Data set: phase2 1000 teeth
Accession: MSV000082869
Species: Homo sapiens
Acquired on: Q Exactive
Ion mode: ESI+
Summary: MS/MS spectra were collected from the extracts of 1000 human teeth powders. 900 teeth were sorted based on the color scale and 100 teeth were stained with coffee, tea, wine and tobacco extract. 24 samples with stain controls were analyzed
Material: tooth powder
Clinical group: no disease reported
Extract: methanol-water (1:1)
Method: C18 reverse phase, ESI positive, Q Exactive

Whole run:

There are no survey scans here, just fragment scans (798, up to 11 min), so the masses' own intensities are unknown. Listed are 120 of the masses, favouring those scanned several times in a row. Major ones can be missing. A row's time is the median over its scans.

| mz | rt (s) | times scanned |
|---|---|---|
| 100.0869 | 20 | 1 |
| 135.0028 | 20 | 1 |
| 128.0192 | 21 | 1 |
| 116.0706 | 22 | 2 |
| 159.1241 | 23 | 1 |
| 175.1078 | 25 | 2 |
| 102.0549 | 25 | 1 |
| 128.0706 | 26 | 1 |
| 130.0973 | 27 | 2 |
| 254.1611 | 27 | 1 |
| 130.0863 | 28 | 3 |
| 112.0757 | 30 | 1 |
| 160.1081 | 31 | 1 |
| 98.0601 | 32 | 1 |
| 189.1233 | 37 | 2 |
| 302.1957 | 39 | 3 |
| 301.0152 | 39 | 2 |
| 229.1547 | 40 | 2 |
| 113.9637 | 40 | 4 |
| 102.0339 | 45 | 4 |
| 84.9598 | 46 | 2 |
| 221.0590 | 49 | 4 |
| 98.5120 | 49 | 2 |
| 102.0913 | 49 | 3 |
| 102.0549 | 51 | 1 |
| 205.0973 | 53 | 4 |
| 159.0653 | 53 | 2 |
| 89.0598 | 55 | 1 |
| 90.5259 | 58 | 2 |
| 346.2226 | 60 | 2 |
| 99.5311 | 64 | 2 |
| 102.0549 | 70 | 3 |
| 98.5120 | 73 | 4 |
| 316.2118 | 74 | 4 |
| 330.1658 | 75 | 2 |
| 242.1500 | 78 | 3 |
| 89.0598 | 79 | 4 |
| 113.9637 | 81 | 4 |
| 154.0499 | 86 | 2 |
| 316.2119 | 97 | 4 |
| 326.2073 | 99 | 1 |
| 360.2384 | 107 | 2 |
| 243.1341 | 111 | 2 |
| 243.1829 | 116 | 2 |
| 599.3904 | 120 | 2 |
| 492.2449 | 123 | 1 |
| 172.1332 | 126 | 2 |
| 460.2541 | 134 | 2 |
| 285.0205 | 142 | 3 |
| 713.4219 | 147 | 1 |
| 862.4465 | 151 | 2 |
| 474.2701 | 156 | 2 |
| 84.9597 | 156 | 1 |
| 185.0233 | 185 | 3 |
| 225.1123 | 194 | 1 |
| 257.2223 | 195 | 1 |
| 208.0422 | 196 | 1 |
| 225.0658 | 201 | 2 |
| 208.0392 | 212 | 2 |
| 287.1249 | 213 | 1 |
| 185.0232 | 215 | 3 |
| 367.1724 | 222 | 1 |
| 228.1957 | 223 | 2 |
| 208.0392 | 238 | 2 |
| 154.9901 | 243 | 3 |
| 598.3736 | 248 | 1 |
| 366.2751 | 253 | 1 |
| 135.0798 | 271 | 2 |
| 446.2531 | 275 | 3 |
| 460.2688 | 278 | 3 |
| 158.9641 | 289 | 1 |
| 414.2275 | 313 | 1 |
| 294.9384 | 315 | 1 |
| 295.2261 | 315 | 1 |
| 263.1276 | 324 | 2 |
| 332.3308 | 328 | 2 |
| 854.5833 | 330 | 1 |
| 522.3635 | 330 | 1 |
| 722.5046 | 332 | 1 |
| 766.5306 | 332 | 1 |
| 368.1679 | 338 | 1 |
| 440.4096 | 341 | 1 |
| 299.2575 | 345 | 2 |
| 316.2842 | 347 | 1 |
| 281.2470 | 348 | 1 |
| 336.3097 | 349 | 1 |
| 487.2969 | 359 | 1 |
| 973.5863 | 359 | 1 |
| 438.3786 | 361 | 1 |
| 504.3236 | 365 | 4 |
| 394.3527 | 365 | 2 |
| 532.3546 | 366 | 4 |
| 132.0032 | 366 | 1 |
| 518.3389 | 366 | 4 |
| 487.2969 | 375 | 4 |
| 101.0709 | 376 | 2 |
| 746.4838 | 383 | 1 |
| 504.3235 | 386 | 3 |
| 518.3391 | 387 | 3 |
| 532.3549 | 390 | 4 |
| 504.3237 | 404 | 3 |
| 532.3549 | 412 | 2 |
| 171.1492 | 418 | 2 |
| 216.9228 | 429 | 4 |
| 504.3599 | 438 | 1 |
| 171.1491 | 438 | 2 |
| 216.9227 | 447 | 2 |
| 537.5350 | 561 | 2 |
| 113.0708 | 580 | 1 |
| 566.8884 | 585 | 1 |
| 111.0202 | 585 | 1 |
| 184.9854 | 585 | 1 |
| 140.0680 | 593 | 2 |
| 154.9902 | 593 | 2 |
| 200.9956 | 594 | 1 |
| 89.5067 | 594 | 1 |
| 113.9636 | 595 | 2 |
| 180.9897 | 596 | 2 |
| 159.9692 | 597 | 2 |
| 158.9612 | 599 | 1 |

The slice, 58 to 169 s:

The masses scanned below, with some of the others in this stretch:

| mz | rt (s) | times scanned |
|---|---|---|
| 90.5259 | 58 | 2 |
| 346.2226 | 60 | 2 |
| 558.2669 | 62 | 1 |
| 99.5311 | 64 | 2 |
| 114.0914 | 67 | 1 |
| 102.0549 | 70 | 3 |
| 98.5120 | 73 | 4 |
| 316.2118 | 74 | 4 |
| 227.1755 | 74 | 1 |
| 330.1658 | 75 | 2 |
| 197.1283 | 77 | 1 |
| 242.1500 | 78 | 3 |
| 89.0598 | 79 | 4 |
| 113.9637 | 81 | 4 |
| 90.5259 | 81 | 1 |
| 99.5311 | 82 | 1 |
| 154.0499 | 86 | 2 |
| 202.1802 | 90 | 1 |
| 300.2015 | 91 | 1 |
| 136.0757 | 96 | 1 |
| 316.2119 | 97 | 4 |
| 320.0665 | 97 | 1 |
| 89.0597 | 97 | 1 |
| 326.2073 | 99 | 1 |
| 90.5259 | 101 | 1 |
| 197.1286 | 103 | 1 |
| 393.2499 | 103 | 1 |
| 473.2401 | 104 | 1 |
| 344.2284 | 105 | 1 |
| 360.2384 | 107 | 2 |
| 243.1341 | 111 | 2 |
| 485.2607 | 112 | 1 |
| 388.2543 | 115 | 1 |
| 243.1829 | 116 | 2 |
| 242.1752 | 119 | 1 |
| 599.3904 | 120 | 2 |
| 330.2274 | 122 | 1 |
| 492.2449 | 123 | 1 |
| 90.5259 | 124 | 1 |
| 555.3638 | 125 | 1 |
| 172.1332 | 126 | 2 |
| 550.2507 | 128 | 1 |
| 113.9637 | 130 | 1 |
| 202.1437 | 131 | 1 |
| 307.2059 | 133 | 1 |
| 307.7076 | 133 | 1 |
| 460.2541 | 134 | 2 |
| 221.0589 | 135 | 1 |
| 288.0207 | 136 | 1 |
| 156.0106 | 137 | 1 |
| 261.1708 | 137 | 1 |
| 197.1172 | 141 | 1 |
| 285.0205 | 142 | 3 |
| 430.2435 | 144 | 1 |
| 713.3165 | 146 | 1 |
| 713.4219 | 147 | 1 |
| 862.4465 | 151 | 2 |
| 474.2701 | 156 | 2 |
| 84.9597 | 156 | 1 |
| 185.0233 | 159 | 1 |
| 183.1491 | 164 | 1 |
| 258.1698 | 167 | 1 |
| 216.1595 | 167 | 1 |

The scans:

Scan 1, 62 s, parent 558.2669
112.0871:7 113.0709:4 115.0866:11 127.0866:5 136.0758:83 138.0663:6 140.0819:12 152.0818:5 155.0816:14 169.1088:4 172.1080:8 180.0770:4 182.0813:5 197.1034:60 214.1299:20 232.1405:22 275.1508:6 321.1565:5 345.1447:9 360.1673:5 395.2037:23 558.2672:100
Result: Likely formula C26H35N7O7 ([M+H]+, ion C26H36N7O7+). Class: Polypeptides.
Peak formulas, by exact mass: m/z 558.2672 C26H36N7O7+ (precursor); m/z 395.2037 C17H27N6O5+; m/z 360.1673 C17H22N5O4+; m/z 345.1447 C18H21N2O5+; m/z 321.1565 C15H21N4O4+; m/z 275.1508 C14H19N4O2+; m/z 232.1405 C8H18N5O3+; m/z 214.1299 C8H16N5O2+; m/z 197.1034 C8H13N4O2+; m/z 182.0813 C9H12NO3+; m/z 180.0770 C8H10N3O2+; m/z 172.1080 C7H14N3O2+; m/z 169.1088 C7H13N4O+; m/z 155.0816 C7H11N2O2+; m/z 152.0818 C7H10N3O+; m/z 140.0819 C6H10N3O+; m/z 138.0663 C6H8N3O+; m/z 136.0758 C8H10NO+; m/z 127.0866 C6H11N2O+; m/z 115.0866 C5H11N2O+; m/z 113.0709 C5H9N2O+; m/z 112.0871 C5H10N3+
Structure candidates for C26H35N7O7 [M+H]+, most likely first: 13% N=C(N)NCCCC(NC(=O)CN)C(=O)NC(Cc1ccc(O)cc1)C(=O)NC(Cc1ccc(O)cc1)C(=O)O (in silico); 87% other

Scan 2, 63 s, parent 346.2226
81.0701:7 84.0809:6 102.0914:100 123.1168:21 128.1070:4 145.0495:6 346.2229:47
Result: Ion formula C17H32NO6+; adduct and structure open.
Peak formulas, by exact mass: m/z 346.2229 C17H32NO6+ (precursor); m/z 145.0495 C6H9O4+; m/z 123.1168 C9H15+; m/z 102.0914 C5H12NO+; m/z 84.0809 C5H10N+; m/z 81.0701 C6H9+

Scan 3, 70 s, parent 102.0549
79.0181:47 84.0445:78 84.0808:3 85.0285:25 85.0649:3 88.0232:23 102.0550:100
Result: Likely formula C4H7NO2 ([M+H]+, ion C4H8NO2+).
Peak formulas, by exact mass: m/z 102.0550 C4H8NO2+ (precursor); m/z 85.0285 C4H5O2+ (NH3 lost); m/z 84.0445 C4H6NO+ (H2O lost)
Structure candidates, most likely first: 19% .gamma.-Amino-.beta.-hydroxybutyric acid, NCC(O)CC(=O)O as [M+H-H2O]+; 4% 4-aminobut-2-enoic acid, NCC=CC(=O)O as [M+H]+; 3% 3-iminobutanoic acid, CC(=N)CC(=O)O as [M+H]+; 74% other

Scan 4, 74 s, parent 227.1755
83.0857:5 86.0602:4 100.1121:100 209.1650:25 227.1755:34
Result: Ion formula C12H23N2O2+; adduct and structure open.
Peak formulas, by exact mass: m/z 227.1755 C12H23N2O2+ (precursor); m/z 209.1650 C12H21N2O+ (H2O lost); m/z 100.1121 C6H14N+; m/z 83.0857 C6H11+

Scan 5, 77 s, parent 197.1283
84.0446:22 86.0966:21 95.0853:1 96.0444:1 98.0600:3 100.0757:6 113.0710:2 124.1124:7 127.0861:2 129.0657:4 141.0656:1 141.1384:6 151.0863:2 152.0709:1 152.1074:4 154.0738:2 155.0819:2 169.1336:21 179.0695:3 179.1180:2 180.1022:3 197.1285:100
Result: Ion formula C10H17N2O2+; adduct and structure open.
Peak formulas, by exact mass: m/z 197.1285 C10H17N2O2+ (precursor); m/z 180.1022 C10H14NO2+ (NH3 lost); m/z 179.1180 C10H15N2O+ (H2O lost); m/z 169.1336 C9H17N2O+ (CO lost); m/z 155.0819 C7H11N2O2+ (C3H6 lost); m/z 154.0738 C7H10N2O2+•; m/z 152.1074 C9H14NO+ (CH3NO lost); m/z 151.0863 C8H11N2O+ (C2H6O lost); m/z 141.1384 C8H17N2+ (C2O2 lost); m/z 141.0656 C6H9N2O2+ (C4H8 lost); m/z 129.0657 C5H9N2O2+ (C5H8 lost); m/z 127.0861 C6H11N2O+ (C4H6O lost); m/z 124.1124 C8H14N+ (C2H3NO2 lost); m/z 113.0710 C5H9N2O+ (C5H8O lost); m/z 100.0757 C5H10NO+ (C5H7NO lost); m/z 98.0600 C5H8NO+ (C5H9NO lost); m/z 86.0966 C5H12N+; m/z 84.0446 C4H6NO+

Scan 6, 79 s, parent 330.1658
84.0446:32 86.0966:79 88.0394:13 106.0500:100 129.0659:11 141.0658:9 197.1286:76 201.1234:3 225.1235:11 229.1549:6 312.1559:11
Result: Ion formula C14H24N3O6+; adduct and structure open. Class: Carboxylic acids and derivatives.
Peak formulas, by exact mass: m/z 312.1559 C14H22N3O5+ (H2O lost); m/z 229.1549 C11H21N2O3+; m/z 225.1235 C11H17N2O3+; m/z 197.1286 C10H17N2O2+; m/z 141.0658 C6H9N2O2+; m/z 129.0659 C5H9N2O2+; m/z 106.0500 C3H8NO3+; m/z 88.0394 C3H6NO2+; m/z 86.0966 C5H12N+; m/z 84.0446 C4H6NO+
Structure candidates, most likely first: 12% Glu-Leu-Ser, CC(C)CC(NC(=O)C(N)CCC(=O)O)C(=O)NC(CO)C(=O)O as [M+H-H2O]+; 7% CC(C)CC(NC(=O)C1CCC(=O)N1)C(=O)NC(CO)C(=O)O as [M+H]+ (in silico); 4% Glu-Ile-Ser, CCC(C)C(NC(=O)C(N)CCC(=O)O)C(=O)NC(CO)C(=O)O as [M+H-H2O]+; 77% other

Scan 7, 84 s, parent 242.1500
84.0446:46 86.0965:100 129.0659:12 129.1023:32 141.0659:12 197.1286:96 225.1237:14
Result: Ion formula C11H20N3O3+; adduct and structure open. Class: Carboxylic acids and derivatives.
Peak formulas, by exact mass: m/z 225.1237 C11H17N2O3+ (NH3 lost); m/z 197.1286 C10H17N2O2+ (CH3NO lost); m/z 141.0659 C6H9N2O2+; m/z 129.1023 C6H13N2O+; m/z 129.0659 C5H9N2O2+; m/z 86.0965 C5H12N+; m/z 84.0446 C4H6NO+

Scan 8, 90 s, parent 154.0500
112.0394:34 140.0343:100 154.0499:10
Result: Likely formula C7H7NO3 ([M+H]+, ion C7H8NO3+).
Peak formulas, by exact mass: m/z 154.0499 C7H8NO3+ (precursor); m/z 140.0343 C6H6NO3+ (CH2 lost); m/z 112.0394 C5H6NO2+ (C2H2O lost)
Structure candidates for C7H7NO3 [M+H]+, most likely first: 14% 2-(1-oxidopyridin-1-ium-4-yl)oxyacetaldehyde, O=CCOc1cc[n+]([O-])cc1; 9% 5-hydroxy-3-methoxypyridine-2-carbaldehyde, COc1cc(O)cnc1C=O; 7% methyl 5-hydroxypyridine-2-carboxylate, COC(=O)c1ccc(O)cn1; 4% 6-Methoxynicotinic acid, COc1ccc(C(=O)O)cn1; 66% other

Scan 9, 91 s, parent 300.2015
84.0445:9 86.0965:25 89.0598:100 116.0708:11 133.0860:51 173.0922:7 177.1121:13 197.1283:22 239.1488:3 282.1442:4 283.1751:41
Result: Ion formula C12H30NO7+; adduct and structure open.
Peak formulas, by exact mass: m/z 283.1751 C12H27O7+ (NH3 lost); m/z 133.0860 C6H13O3+; m/z 89.0598 C4H9O2+

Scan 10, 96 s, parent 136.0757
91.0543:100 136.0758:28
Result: Ion formula C8H10NO+; adduct and structure open.
Peak formulas, by exact mass: m/z 136.0758 C8H10NO+ (precursor); m/z 91.0543 C7H7+ (CH3NO lost)

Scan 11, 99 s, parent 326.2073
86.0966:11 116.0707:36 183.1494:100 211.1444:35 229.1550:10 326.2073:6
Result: Likely formula C16H27N3O4 ([M+H]+, ion C16H28N3O4+).
Peak formulas, by exact mass: m/z 326.2073 C16H28N3O4+ (precursor); m/z 229.1550 C11H21N2O3+ (C5H7NO lost); m/z 211.1444 C11H19N2O2+; m/z 183.1494 C10H19N2O+; m/z 116.0707 C5H10NO2+; m/z 86.0966 C5H12N+
Structure candidates for C16H27N3O4 [M+H]+, most likely first: 47% Pro-Ile-Pro, CCC(C)C(NC(=O)C1CCCN1)C(=O)N1CCCC1C(=O)O; 14% Pro-Leu-Pro, CC(C)CC(NC(=O)C1CCCN1)C(=O)N1CCCC1C(=O)O; 39% other

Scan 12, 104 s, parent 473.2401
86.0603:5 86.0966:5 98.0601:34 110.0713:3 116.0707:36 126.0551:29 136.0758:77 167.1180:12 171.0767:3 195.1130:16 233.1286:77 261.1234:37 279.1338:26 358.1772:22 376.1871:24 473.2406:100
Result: Likely formula C24H32N4O6 ([M+H]+, ion C24H33N4O6+). Class: Polypeptides.
Peak formulas, by exact mass: m/z 473.2406 C24H33N4O6+ (precursor); m/z 376.1871 C19H26N3O5+ (C5H7NO lost); m/z 358.1772 C19H24N3O4+; m/z 279.1338 C14H19N2O4+; m/z 261.1234 C14H17N2O3+; m/z 233.1286 C13H17N2O2+; m/z 195.1130 C10H15N2O2+; m/z 167.1180 C9H15N2O+; m/z 136.0758 C8H10NO+; m/z 126.0551 C6H8NO2+; m/z 116.0707 C5H10NO2+; m/z 98.0601 C5H8NO+; m/z 86.0966 C5H12N+; m/z 86.0603 C4H8NO+
Structure candidates for C24H32N4O6 [M+H]+, most likely first: 23% O=C(O)C1CCCN1C(=O)C(Cc1ccc(O)cc1)NC(=O)C1CCCN1C(=O)C1CCCN1 (in silico); 77% other

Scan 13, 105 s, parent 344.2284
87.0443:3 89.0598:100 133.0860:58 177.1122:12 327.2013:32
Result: C14H30O8, seen as [M+NH4]+; assigned to heptaethylene glycol, OCCOCCOCCOCCOCCOCCOCCO.
Peak formulas, by exact mass: m/z 327.2013 C14H31O8+ (NH3 lost); m/z 177.1122 C8H17O4+ (piece *CCOCCOCCOCCO); m/z 133.0860 C6H13O3+ (piece *CCOCCOCCO); m/z 89.0598 C4H9O2+ (piece *CCOCCO)
Structure candidates for C14H30O8 [M+NH4]+, most likely first: 96% heptaethylene glycol, OCCOCCOCCOCCOCCOCCOCCO; 4% other

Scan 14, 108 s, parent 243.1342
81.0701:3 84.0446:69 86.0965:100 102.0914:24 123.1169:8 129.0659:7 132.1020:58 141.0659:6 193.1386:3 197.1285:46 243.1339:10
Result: Ion formula C11H19N2O4+; adduct and structure open.
Peak formulas, by exact mass: m/z 243.1339 C11H19N2O4+ (precursor); m/z 197.1285 C10H17N2O2+ (CH2O2 lost); m/z 141.0659 C6H9N2O2+; m/z 132.1020 C6H14NO2+; m/z 129.0659 C5H9N2O2+; m/z 123.1169 C9H15+; m/z 102.0914 C5H12NO+; m/z 86.0965 C5H12N+; m/z 84.0446 C4H6NO+

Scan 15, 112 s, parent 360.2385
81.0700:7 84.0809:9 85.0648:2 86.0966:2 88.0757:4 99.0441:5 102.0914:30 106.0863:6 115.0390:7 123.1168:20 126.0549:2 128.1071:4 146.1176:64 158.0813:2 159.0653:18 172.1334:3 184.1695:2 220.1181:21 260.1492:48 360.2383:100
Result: Likely formula C18H33NO6 ([M+H]+, ion C18H34NO6+).
Peak formulas, by exact mass: m/z 360.2383 C18H34NO6+ (precursor); m/z 260.1492 C12H22NO5+; m/z 220.1181 C9H18NO5+; m/z 172.1334 C9H18NO2+; m/z 159.0653 C7H11O4+; m/z 146.1176 C7H16NO2+; m/z 128.1071 C7H14NO+; m/z 123.1168 C9H15+; m/z 115.0390 C5H7O3+; m/z 106.0863 C4H12NO2+; m/z 102.0914 C5H12NO+; m/z 99.0441 C5H7O2+; m/z 88.0757 C4H10NO+; m/z 84.0809 C5H10N+; m/z 81.0700 C6H9+
Structure candidates for C18H33NO6 [M+H]+, most likely first: 13% COC(=O)CCC(=O)OCCOCCN1C(C)(C)CC(O)CC1(C)C (in silico); 7% COC(=O)CCC(=O)OC1CC(C)(C)N(OCC(C)(C)O)C(C)(C)C1; 80% other

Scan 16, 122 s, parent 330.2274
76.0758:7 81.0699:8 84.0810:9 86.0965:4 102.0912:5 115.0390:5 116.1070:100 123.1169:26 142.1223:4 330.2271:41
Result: Likely formula C17H31NO5 ([M+H]+, ion C17H32NO5+).
Peak formulas, by exact mass: m/z 330.2271 C17H32NO5+ (precursor); m/z 142.1223 C8H16NO+; m/z 123.1169 C9H15+; m/z 116.1070 C6H14NO+; m/z 115.0390 C5H7O3+; m/z 102.0912 C5H12NO+; m/z 86.0965 C5H12N+; m/z 84.0810 C5H10N+; m/z 81.0699 C6H9+; m/z 76.0758 C3H10NO+
Structure candidates for C17H31NO5 [M+H]+, most likely first: 9% COCCN1C(C)(C)CC(OC(=O)CCCC(=O)O)CC1(C)C (in silico); 6% COCCN1C(C)(C)CC(OC(=O)CCC(=O)OC)CC1(C)C (in silico); 85% other

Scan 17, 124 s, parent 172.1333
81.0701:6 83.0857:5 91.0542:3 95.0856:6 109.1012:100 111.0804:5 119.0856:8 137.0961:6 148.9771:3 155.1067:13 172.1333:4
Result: Likely formula C9H14O2 ([M+NH4]+, ion C9H18NO2+).
Peak formulas, by exact mass: m/z 172.1333 C9H18NO2+ (precursor); m/z 155.1067 C9H15O2+ (NH3 lost); m/z 137.0961 C9H13O+ (H2O + NH3 lost); m/z 119.0856 C9H11+ (2 H2O + NH3 lost); m/z 111.0804 C7H11O+ (C2H7NO lost); m/z 109.1012 C8H13+ (CH5NO2 lost); m/z 95.0856 C7H11+ (C2H7NO2 lost); m/z 83.0857 C6H11+ (C3H7NO2 lost); m/z 81.0701 C6H9+ (C3H9NO2 lost)

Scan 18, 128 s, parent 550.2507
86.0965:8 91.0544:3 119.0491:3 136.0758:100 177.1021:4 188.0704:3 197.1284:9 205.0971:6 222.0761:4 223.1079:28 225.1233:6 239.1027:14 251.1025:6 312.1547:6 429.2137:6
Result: Likely formula C25H35N5O9 ([M+H]+, ion C25H36N5O9+).
Peak formulas, by exact mass: m/z 312.1547 C14H22N3O5+; m/z 251.1025 C12H15N2O4+; m/z 239.1027 C11H15N2O4+; m/z 225.1233 C11H17N2O3+; m/z 223.1079 C11H15N2O3+; m/z 205.0971 C11H13N2O2+; m/z 197.1284 C10H17N2O2+; m/z 136.0758 C8H10NO+; m/z 86.0965 C5H12N+
Structure candidates for C25H35N5O9 [M+H]+, most likely first: 12% CC(C)CC(NC(=O)C1CCC(=O)N1)C(=O)NC(CO)C(=O)NC(Cc1ccc(O)cc1)C(=O)NCC(=O)O (in silico); 4% CCC(C)C(NC(=O)C1CCC(=O)N1)C(=O)NC(CO)C(=O)NC(Cc1ccc(O)cc1)C(=O)NCC(=O)O (in silico); 84% other

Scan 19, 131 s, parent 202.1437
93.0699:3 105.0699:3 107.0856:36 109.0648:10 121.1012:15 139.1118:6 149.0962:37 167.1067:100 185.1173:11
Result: Likely formula C10H16O3 ([M+NH4]+, ion C10H20NO3+).
Peak formulas, by exact mass: m/z 185.1173 C10H17O3+ (NH3 lost); m/z 167.1067 C10H15O2+ (H2O + NH3 lost); m/z 149.0962 C10H13O+ (2 H2O + NH3 lost); m/z 139.1118 C9H15O+ (CH5NO2 lost); m/z 121.1012 C9H13+; m/z 109.0648 C7H9O+; m/z 107.0856 C8H11+
Structure candidates for C10H16O3 [M+NH4]+, most likely first: 17% CC(=O)CCCCC1CCC(=O)O1 (in silico); 3% CC(=O)CCC1CC(=O)OC1(C)C; 3% 6,6-dimethyl-5-(2-oxopropyl)oxan-2-one, CC(=O)CC1CCC(=O)OC1(C)C; 77% other

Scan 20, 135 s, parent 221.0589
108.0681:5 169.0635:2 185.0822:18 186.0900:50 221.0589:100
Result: Likely formula C10H9ClN4 ([M+H]+, ion C10H10ClN4+).
Peak formulas, by exact mass: m/z 221.0589 C10H10ClN4+ (precursor); m/z 186.0900 C10H10N4+•; m/z 185.0822 C10H9N4+ (HCl lost)
Structure candidates for C10H9ClN4 [M+H]+, most likely first: 23% 4-N-(6-chloropyridazin-3-yl)benzene-1,4-diamine, Nc1ccc(Nc2ccc(Cl)nn2)cc1; 4% 4-N-(5-chloropyrimidin-2-yl)benzene-1,4-diamine, Nc1ccc(Nc2ncc(Cl)cn2)cc1; 3% Nc1ccc(Nc2nccc(Cl)n2)cc1 (in silico); 70% other

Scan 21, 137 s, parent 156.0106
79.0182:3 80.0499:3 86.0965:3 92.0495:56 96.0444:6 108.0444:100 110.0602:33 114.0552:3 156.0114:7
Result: C6H7NO3S, seen as [M+H-H2O]+; assigned to Sulfanilic acid, Nc1ccc(S(=O)(=O)O)cc1.
Peak formulas, by exact mass: m/z 156.0114 C6H6NO2S+ (precursor); m/z 108.0444 C6H6NO+ (OS lost); m/z 96.0444 C5H6NO+ (COS lost); m/z 92.0495 C6H6N+ (piece *c1ccc(N)cc1)
Structure candidates for C6H7NO3S [M+H-H2O]+, most likely first: 96% Sulfanilic acid, Nc1ccc(S(=O)(=O)O)cc1; 4% other

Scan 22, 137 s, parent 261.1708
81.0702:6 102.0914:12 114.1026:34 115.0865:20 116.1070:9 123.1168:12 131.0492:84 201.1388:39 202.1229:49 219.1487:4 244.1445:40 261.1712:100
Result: Likely formula C14H20N4O ([M+H]+, ion C14H21N4O+).
Peak formulas, by exact mass: m/z 261.1712 C14H21N4O+ (precursor); m/z 244.1445 C14H18N3O+ (NH3 lost); m/z 219.1487 C13H19N2O+ (CH2N2 lost); m/z 202.1229 C13H16NO+ (CH5N3 lost); m/z 201.1388 C13H17N2+ (CH4N2O lost); m/z 131.0492 C9H7O+; m/z 123.1168 C9H15+; m/z 115.0865 C5H11N2O+; m/z 114.1026 C5H12N3+; m/z 102.0914 C5H12NO+; m/z 81.0702 C6H9+
Structure candidates for C14H20N4O [M+H]+, most likely first: 17% N-[4-(diaminomethylideneamino)butyl]-3-phenylprop-2-enamide, N=C(N)NCCCCNC(=O)C=Cc1ccccc1 (in silico); 83% other

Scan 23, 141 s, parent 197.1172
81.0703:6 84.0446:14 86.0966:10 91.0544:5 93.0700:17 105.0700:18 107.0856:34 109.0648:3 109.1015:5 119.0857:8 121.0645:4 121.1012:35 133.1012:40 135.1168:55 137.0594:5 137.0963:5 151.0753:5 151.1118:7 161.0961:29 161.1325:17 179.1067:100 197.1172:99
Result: [M+H]+ of Loliolide (C11H16O3); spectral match. CC1(C)CC(O)CC2(C)OC(=O)C=C12.
Peak formulas, by exact mass: m/z 197.1172 C11H17O3+ (precursor); m/z 179.1067 C11H15O2+ (H2O lost); m/z 161.0961 C11H13O+ (2 H2O lost); m/z 151.1118 C10H15O+ (CH2O2 lost); m/z 151.0753 C9H11O2+ (C2H6O lost); m/z 137.0963 C9H13O+ (C2H4O2 lost); m/z 137.0594 C8H9O2+ (C3H8O lost); m/z 135.1168 C10H15+ (CH2O3 lost); m/z 133.1012 C10H13+ (CH2O2 + H2O lost); m/z 121.0645 C8H9O+ (C3H8O2 lost); m/z 119.0857 C9H11+ (C2H6O3 lost); m/z 109.1015 C8H13+ (C3H4O3 lost); m/z 109.0648 C7H9O+ (C4H8O2 lost); m/z 107.0856 C8H11+ (C3H6O3 lost); m/z 105.0700 C8H9+ (C3H8O3 lost); m/z 93.0700 C7H9+; m/z 91.0544 C7H7+; m/z 81.0703 C6H9+

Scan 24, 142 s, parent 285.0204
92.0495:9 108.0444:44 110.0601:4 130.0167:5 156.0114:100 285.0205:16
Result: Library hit: Sulfachloropyridazine; C10H9ClN4O2S; [M+H]+; Nc1ccc(S(=O)(=O)Nc2ccc(Cl)nn2)cc1.
Peak formulas, by exact mass: m/z 285.0205 C10H10ClN4O2S+ (precursor); m/z 156.0114 C6H6NO2S+ (piece *S(=O)(=O)c1ccc(N)cc1); m/z 130.0167 C4H5ClN3+ (piece *Nc1ccc(Cl)nn1); m/z 110.0601 C6H8NO+; m/z 108.0444 C6H6NO+; m/z 92.0495 C6H6N+ (piece *c1ccc(N)cc1)

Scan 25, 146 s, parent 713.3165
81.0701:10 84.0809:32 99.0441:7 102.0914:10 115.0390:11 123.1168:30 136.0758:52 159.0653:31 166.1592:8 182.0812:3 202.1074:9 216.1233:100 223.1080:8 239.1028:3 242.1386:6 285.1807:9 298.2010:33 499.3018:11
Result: Likely formula C34H44N6O11 ([M+H]+, ion C34H45N6O11+).
Peak formulas, by exact mass: m/z 298.2010 C16H28NO4+; m/z 285.1807 C14H25N2O4+; m/z 242.1386 C12H20NO4+; m/z 223.1080 C11H15N2O3+; m/z 216.1233 C10H18NO4+; m/z 202.1074 C9H16NO4+; m/z 166.1592 C11H20N+; m/z 159.0653 C7H11O4+; m/z 136.0758 C8H10NO+; m/z 123.1168 C9H15+; m/z 115.0390 C5H7O3+; m/z 102.0914 C5H12NO+; m/z 99.0441 C5H7O2+; m/z 84.0809 C5H10N+; m/z 81.0701 C6H9+
Structure candidates for C34H44N6O11 [M+H]+, most likely first: 14% CC(C)CC(NC(=O)C1CCC(=O)N1)C(=O)NC(CO)C(=O)NC(Cc1ccc(O)cc1)C(=O)NCC(=O)NC(Cc1ccc(O)cc1)C(=O)O (in silico); 4% CCC(C)C(NC(=O)C1CCC(=O)N1)C(=O)NC(CO)C(=O)NC(Cc1ccc(O)cc1)C(=O)NCC(=O)NC(Cc1ccc(O)cc1)C(=O)O (in silico); 82% other

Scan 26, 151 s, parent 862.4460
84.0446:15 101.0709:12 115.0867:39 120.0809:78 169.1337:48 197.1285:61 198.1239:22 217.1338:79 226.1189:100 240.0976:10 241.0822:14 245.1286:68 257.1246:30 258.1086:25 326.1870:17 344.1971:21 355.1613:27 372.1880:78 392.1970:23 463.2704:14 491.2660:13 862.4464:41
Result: Likely formula C43H59N9O10 ([M+H]+, ion C43H60N9O10+).
Peak formulas, by exact mass: m/z 862.4464 C43H60N9O10+ (precursor); m/z 344.1971 C19H26N3O3+; m/z 326.1870 C19H24N3O2+; m/z 245.1286 C14H17N2O2+; m/z 240.0976 C10H14N3O4+; m/z 226.1189 C10H16N3O3+; m/z 217.1338 C13H17N2O+; m/z 198.1239 C9H16N3O2+; m/z 197.1285 C10H17N2O2+; m/z 169.1337 C9H17N2O+; m/z 120.0809 C8H10N+; m/z 115.0867 C5H11N2O+; m/z 101.0709 C4H9N2O+; m/z 84.0446 C4H6NO+
Structure candidates for C43H59N9O10 [M+H]+, most likely first: 21% CC(C)C(N)C(=O)N1CCCC1C(=O)NC(Cc1ccccc1)C(=O)NC(Cc1ccccc1)C(=O)N1CCCC1C(=O)NC(CCC(N)=O)C(=O)NC(CCC(N)=O)C(=O)O (in silico); 79% other

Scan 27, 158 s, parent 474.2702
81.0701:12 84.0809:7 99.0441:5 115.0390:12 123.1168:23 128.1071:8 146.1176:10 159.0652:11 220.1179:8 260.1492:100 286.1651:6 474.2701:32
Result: Likely formula C23H39NO9 ([M+H]+, ion C23H40NO9+).
Peak formulas, by exact mass: m/z 474.2701 C23H40NO9+ (precursor); m/z 286.1651 C14H24NO5+; m/z 260.1492 C12H22NO5+; m/z 220.1179 C9H18NO5+; m/z 159.0652 C7H11O4+; m/z 146.1176 C7H16NO2+; m/z 128.1071 C7H14NO+; m/z 123.1168 C9H15+; m/z 115.0390 C5H7O3+; m/z 99.0441 C5H7O2+; m/z 84.0809 C5H10N+; m/z 81.0701 C6H9+
Structure candidates for C23H39NO9 [M+H]+, most likely first: 22% COC(=O)CCC(=O)OCCOCCN1C(C)(C)CC(OC(=O)CCC(=O)OC)CC1(C)C (in silico); 78% other

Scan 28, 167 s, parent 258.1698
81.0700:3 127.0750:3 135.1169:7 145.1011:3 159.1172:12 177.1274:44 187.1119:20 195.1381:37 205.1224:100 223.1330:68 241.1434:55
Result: Likely formula C13H20O4 ([M+NH4]+, ion C13H24NO4+).
Peak formulas, by exact mass: m/z 241.1434 C13H21O4+ (NH3 lost); m/z 223.1330 C13H19O3+ (H2O + NH3 lost); m/z 205.1224 C13H17O2+ (2 H2O + NH3 lost); m/z 195.1381 C12H19O2+ (CH5NO2 lost); m/z 187.1119 C13H15O+; m/z 177.1274 C12H17O+; m/z 159.1172 C12H15+; m/z 135.1169 C10H15+

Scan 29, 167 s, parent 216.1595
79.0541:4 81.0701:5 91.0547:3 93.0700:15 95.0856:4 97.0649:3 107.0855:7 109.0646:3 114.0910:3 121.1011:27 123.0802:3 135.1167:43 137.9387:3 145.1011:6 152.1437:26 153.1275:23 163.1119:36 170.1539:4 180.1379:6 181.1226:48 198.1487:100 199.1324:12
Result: Likely formula C11H21NO3 ([M+H]+, ion C11H22NO3+).
Peak formulas, by exact mass: m/z 199.1324 C11H19O3+ (NH3 lost); m/z 198.1487 C11H20NO2+ (H2O lost); m/z 181.1226 C11H17O2+ (H2O + NH3 lost); m/z 180.1379 C11H18NO+ (2 H2O lost); m/z 170.1539 C10H20NO+ (CH2O2 lost); m/z 163.1119 C11H15O+ (2 H2O + NH3 lost); m/z 153.1275 C10H17O+ (CH5NO2 lost); m/z 152.1437 C10H18N+ (CH2O2 + H2O lost); m/z 145.1011 C11H13+; m/z 135.1167 C10H15+; m/z 121.1011 C9H13+; m/z 107.0855 C8H11+; m/z 95.0856 C7H11+; m/z 93.0700 C7H9+; m/z 81.0701 C6H9+; m/z 79.0541 C6H7+
Structure candidates for C11H21NO3 [M+H]+, most likely first: 19% 11-amino-11-oxoundecanoic acid, NC(=O)CCCCCCCCCC(=O)O (in silico); 3% 11-amino-2-oxoundecanoic acid, NCCCCCCCCCC(=O)C(=O)O; 78% other

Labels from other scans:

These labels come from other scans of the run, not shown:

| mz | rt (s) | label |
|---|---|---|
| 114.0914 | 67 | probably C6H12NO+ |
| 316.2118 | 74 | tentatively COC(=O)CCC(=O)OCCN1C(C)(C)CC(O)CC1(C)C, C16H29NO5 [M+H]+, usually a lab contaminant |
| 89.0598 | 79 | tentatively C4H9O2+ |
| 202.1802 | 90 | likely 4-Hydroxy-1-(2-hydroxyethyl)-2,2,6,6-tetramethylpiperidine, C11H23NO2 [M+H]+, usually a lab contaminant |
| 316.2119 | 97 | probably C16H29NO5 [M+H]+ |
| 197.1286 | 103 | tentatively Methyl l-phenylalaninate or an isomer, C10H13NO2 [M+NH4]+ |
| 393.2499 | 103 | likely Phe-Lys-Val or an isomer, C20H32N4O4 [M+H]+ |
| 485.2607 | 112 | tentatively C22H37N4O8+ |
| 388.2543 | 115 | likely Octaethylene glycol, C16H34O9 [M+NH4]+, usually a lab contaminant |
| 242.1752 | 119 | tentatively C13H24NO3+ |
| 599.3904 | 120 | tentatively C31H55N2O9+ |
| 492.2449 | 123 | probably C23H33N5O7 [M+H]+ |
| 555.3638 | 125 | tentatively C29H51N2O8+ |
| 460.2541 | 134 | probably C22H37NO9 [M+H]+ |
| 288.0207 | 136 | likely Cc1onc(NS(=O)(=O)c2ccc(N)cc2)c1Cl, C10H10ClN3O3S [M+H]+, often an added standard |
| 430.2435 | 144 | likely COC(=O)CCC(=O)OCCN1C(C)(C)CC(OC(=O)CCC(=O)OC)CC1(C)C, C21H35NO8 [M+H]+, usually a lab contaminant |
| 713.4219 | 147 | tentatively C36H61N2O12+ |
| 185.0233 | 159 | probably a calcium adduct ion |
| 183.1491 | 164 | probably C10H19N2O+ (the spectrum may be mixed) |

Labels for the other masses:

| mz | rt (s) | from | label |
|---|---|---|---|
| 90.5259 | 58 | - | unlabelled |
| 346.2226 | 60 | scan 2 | C17H32NO6+ |
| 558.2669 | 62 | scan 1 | probably C26H35N7O7 [M+H]+ |
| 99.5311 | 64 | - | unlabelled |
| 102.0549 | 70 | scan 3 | probably C4H7NO2 [M+H]+ |
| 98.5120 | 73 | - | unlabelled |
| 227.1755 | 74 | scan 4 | C12H23N2O2+ |
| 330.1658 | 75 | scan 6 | C14H24N3O6+ |
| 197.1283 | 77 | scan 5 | C10H17N2O2+ |
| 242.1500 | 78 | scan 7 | C11H20N3O3+ |
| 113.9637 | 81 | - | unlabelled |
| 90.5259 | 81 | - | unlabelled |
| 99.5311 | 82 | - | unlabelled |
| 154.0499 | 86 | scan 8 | probably C7H7NO3 [M+H]+ |
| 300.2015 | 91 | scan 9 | C12H30NO7+ |
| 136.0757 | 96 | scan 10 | C8H10NO+ |
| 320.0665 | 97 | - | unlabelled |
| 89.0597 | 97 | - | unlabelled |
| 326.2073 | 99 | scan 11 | probably C16H27N3O4 [M+H]+ |
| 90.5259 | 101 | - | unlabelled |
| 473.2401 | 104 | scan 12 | probably C24H32N4O6 [M+H]+ |
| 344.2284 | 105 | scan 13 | heptaethylene glycol, C14H30O8 [M+NH4]+, usually a lab contaminant |
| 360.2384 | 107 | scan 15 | probably C18H33NO6 [M+H]+ |
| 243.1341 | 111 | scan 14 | C11H19N2O4+ |
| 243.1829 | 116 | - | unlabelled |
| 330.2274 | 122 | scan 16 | probably C17H31NO5 [M+H]+ |
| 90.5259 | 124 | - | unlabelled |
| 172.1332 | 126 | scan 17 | probably C9H14O2 [M+NH4]+ |
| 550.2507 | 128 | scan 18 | probably C25H35N5O9 [M+H]+ |
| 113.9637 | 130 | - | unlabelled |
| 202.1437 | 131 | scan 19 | probably C10H16O3 [M+NH4]+ |
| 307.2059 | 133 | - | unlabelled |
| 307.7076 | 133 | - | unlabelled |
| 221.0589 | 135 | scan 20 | probably C10H9ClN4 [M+H]+ |
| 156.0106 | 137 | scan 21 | Sulfanilic acid, C6H7NO3S [M+H-H2O]+, usually a lab contaminant |
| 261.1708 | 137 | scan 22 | probably C14H20N4O [M+H]+ |
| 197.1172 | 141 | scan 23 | putatively Loliolide, C11H16O3 [M+H]+ |
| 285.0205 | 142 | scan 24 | putatively Sulfachloropyridazine, C10H9ClN4O2S [M+H]+, often an added standard |
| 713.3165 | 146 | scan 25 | probably C34H44N6O11 [M+H]+ |
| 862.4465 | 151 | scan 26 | probably C43H59N9O10 [M+H]+ |
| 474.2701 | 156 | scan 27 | probably C23H39NO9 [M+H]+ |
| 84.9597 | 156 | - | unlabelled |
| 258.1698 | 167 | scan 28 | probably C13H20O4 [M+NH4]+ |
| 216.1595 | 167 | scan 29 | probably C11H21NO3 [M+H]+ |